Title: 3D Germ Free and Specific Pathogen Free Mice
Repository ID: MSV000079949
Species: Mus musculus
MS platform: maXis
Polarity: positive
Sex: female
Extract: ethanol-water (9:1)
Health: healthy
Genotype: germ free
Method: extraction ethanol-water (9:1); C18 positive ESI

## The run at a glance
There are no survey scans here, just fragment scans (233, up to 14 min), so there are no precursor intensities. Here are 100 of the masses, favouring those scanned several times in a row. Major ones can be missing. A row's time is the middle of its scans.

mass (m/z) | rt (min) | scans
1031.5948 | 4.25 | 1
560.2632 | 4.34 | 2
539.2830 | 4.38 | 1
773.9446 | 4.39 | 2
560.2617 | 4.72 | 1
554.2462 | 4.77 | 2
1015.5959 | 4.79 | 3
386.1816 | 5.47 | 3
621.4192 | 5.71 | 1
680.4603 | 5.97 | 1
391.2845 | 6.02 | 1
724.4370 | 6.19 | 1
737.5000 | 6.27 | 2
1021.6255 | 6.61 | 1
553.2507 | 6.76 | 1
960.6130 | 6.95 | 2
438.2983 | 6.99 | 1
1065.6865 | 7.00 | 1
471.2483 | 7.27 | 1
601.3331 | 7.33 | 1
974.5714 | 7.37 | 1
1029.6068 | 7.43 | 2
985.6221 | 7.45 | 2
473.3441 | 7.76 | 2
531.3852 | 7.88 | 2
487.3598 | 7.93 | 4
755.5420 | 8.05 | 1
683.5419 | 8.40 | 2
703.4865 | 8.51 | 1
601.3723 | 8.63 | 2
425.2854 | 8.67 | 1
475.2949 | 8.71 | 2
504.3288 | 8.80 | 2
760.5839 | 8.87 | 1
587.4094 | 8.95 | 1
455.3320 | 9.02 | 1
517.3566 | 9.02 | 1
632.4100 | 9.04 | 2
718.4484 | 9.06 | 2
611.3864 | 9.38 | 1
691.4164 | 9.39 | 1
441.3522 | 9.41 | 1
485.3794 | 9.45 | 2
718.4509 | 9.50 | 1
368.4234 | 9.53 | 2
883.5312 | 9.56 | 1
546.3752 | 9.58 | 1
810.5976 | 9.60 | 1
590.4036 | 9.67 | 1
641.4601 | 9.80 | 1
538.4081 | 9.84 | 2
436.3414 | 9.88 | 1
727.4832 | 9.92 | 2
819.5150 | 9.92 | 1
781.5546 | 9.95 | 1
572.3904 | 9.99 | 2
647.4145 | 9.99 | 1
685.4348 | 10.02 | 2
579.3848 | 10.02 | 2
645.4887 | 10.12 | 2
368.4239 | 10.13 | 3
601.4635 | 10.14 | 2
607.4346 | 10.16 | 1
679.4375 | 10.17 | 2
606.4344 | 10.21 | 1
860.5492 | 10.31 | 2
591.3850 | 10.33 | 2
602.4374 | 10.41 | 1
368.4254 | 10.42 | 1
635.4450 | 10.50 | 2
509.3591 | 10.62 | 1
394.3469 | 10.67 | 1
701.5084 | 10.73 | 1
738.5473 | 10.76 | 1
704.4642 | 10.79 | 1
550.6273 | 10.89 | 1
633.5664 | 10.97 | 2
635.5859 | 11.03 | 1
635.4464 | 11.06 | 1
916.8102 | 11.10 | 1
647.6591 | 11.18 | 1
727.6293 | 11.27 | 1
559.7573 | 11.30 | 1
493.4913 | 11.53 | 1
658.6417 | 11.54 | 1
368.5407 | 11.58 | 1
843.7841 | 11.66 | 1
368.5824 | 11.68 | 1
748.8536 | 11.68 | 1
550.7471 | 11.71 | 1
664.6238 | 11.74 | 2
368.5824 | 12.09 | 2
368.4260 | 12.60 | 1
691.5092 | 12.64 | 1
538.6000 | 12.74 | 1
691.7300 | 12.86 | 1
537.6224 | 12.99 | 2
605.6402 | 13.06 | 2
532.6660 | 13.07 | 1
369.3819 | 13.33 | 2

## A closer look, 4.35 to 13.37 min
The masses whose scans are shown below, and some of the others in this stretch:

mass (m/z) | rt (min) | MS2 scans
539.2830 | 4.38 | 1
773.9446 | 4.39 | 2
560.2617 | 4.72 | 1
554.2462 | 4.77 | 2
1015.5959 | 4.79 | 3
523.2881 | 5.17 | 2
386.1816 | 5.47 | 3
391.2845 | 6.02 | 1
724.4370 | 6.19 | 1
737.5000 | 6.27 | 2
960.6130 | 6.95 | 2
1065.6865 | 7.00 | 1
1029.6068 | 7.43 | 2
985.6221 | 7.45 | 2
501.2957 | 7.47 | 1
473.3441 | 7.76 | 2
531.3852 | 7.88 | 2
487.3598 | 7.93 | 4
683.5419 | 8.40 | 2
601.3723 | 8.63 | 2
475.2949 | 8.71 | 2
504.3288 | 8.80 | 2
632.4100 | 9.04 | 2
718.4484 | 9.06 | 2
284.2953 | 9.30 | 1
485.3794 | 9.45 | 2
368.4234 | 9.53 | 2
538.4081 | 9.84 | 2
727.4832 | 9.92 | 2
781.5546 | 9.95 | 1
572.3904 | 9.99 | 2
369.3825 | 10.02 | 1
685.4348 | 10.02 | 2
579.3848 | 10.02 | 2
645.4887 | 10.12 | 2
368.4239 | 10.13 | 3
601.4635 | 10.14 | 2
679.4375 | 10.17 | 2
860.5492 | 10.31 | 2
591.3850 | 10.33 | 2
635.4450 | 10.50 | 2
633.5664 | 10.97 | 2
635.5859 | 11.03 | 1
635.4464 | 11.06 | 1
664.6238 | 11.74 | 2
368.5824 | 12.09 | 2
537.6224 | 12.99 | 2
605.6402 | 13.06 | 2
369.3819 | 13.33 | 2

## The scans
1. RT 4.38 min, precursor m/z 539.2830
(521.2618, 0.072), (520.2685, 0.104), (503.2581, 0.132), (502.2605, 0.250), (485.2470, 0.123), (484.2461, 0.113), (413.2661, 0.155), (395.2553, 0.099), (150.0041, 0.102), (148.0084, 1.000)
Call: Ion formula probably C26H45NNaO7S+. What was isolated is the M+1 isotope of that ion.

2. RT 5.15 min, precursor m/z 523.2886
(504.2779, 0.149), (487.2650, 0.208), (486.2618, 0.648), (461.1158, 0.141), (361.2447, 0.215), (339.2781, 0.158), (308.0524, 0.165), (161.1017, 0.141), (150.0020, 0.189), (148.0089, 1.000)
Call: Ion formula probably C26H45NNaO6S+. What was isolated is the M+1 isotope of that ion.

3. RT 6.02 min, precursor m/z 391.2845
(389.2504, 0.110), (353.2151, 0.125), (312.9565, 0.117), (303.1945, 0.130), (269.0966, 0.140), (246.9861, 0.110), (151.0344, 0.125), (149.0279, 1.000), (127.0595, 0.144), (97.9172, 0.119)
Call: Ion formula probably C24H39O4+. Some main peaks are unassigned, so the spectrum may be mixed.

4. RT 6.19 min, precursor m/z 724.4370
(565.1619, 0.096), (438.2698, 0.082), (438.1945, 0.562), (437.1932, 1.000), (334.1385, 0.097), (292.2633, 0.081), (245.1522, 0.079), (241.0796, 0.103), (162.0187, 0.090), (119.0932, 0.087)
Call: Formula candidates: C35H67NO12P+ 0.16.

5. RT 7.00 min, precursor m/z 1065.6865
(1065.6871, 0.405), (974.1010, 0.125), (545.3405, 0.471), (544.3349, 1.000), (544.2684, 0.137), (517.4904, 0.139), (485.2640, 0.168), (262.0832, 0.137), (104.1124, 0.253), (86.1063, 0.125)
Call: Ion formula probably C52H104N2NaO14P2+. Another ion of the same compound would help confirm this. Some main peaks are unassigned, so the spectrum may be mixed.

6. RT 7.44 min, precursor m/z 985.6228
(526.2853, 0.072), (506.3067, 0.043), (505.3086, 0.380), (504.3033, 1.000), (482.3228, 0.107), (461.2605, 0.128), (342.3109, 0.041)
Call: Ion formula probably C46H96N2NaO14P2+. Estimated probability 0.78.

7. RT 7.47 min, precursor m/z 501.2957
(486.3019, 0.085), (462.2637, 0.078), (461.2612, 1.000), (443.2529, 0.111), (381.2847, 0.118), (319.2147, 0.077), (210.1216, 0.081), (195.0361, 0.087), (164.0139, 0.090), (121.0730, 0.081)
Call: Ion formula probably C24H47NaO7P+. Another ion of the same compound would help confirm this. Estimated probability 0.63.
Peak assignments:
  461.2612 C21H43NaO7P+ loss of C3H4

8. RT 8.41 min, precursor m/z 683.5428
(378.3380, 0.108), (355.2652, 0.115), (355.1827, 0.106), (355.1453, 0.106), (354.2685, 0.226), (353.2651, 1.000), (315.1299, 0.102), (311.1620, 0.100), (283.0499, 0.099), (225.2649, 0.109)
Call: Ion formula C38H76NaO8+; adduct and structure open. This scan alone may not settle the call. Estimated probability 0.93.
Peak assignments:
  353.2651 C19H38NaO4+
  355.2652 C24H35O2+

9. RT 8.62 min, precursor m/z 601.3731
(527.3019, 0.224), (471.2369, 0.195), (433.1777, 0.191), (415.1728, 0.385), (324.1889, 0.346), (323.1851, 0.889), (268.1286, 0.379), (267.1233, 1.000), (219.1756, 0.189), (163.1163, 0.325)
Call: Ion C35H53O8+, likely [M+H]+ of C35H52O8; structure open. Estimated probability 0.74. Class: Benzene and substituted derivatives. This scan alone may not settle the call.
Peak assignments:
  219.1756 C15H23O+
  267.1233 C14H19O5+
  323.1851 C18H27O5+
  415.1728 C23H27O7+ loss of C12H26O
  471.2369 C27H35O7+ loss of C8H18O
  527.3019 C31H43O7+ loss of C4H10O

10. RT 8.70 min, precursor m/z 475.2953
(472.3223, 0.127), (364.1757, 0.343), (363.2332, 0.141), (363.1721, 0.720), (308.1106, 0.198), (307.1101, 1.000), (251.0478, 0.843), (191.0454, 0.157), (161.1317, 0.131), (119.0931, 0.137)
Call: Ion formula probably C28H44O4P+.

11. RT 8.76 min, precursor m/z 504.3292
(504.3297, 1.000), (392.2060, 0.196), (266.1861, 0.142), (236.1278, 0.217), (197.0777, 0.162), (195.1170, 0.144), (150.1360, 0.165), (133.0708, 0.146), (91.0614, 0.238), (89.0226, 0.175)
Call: Ion formula probably C27H47NNaO6+. This scan alone may not settle the call.

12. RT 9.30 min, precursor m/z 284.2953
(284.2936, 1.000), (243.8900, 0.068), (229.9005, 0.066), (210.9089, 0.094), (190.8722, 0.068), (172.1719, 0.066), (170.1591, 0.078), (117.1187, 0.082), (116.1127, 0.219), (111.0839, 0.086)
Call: Ion formula probably C18H38NO+. This scan alone may not settle the call.

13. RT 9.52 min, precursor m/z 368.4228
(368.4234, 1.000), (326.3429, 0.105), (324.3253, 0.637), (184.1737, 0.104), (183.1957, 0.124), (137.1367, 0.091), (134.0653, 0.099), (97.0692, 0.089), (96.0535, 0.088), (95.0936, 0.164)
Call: Ion formula probably C25H54N+. This scan alone may not settle the call. Some main peaks are unassigned, so the spectrum may be mixed.

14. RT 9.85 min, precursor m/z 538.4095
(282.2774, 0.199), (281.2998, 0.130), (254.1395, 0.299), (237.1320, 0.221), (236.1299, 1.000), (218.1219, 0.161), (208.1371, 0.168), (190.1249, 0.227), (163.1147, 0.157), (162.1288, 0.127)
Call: Ion formula probably C31H56NO6+. This scan alone may not settle the call.

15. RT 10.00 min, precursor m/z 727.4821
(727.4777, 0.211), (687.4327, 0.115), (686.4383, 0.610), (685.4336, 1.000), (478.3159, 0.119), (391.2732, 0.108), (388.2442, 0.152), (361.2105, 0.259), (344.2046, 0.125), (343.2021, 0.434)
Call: Neutral losses: C3H6 to 685.4336.

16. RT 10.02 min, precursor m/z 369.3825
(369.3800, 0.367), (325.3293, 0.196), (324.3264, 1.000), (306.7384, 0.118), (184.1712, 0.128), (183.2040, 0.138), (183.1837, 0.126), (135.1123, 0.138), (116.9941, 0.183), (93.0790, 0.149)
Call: Ion formula probably C23H49N2O+.

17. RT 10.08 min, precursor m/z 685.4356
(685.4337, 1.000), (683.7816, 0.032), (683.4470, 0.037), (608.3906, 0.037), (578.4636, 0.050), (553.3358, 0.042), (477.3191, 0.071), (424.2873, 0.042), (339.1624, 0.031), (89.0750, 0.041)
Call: Ion formula C42H63NaO4P+; adduct and structure open. Another ion of the same compound would help confirm this.

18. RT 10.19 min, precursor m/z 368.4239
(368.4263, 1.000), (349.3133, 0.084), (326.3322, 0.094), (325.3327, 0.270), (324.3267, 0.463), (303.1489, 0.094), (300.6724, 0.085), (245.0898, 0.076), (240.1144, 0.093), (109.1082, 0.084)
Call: Ion formula probably C25H54N+. This scan alone may not settle the call.

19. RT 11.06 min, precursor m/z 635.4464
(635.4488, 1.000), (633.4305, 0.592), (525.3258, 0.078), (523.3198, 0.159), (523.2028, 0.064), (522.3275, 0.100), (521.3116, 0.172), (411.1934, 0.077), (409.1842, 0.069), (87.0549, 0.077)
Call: By mass alone: 87.0549 C3H7N2O+.

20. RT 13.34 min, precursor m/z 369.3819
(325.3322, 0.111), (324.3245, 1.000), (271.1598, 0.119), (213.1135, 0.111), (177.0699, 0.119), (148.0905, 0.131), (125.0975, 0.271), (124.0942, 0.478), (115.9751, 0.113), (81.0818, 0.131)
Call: Ion formula probably C23H49N2O+. This scan alone may not settle the call.

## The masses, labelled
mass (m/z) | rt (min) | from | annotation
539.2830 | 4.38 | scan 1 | perhaps an isotope peak of C26H45NNaO7S+
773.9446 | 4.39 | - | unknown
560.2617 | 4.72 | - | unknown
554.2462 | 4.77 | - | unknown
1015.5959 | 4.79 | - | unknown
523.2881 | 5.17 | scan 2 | perhaps an isotope peak of C26H45NNaO6S+
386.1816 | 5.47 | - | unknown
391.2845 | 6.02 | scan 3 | tentatively C24H39O4+ (the spectrum may be mixed)
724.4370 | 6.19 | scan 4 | unknown
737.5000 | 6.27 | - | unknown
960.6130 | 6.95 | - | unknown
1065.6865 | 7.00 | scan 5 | tentatively C52H104N2NaO14P2+ (the spectrum may be mixed)
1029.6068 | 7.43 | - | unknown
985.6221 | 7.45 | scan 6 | tentatively C46H96N2NaO14P2+
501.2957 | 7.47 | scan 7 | tentatively C24H47NaO7P+
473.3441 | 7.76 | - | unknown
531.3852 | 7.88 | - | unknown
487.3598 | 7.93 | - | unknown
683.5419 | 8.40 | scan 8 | probably C38H76NaO8+
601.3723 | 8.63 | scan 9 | probably C35H52O8 [M+H]+
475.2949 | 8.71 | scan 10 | tentatively C28H44O4P+
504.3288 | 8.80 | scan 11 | tentatively C27H47NNaO6+
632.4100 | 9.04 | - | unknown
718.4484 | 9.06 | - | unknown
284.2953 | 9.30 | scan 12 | tentatively C18H38NO+
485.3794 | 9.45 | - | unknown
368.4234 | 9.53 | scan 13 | tentatively C25H54N+ (the spectrum may be mixed)
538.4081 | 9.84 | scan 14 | tentatively C31H56NO6+
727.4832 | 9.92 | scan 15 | unknown
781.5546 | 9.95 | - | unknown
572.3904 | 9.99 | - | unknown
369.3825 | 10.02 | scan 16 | tentatively C23H49N2O+
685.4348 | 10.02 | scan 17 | probably C42H63NaO4P+
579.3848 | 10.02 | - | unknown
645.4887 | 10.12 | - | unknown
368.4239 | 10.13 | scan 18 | tentatively C25H54N+
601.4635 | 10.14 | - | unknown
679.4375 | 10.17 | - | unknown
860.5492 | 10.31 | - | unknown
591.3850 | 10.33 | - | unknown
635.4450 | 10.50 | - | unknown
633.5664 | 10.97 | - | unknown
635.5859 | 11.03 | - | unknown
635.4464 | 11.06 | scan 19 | unknown
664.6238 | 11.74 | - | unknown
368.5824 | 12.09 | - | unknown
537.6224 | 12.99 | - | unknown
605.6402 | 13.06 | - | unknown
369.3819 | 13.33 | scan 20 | tentatively C23H49N2O+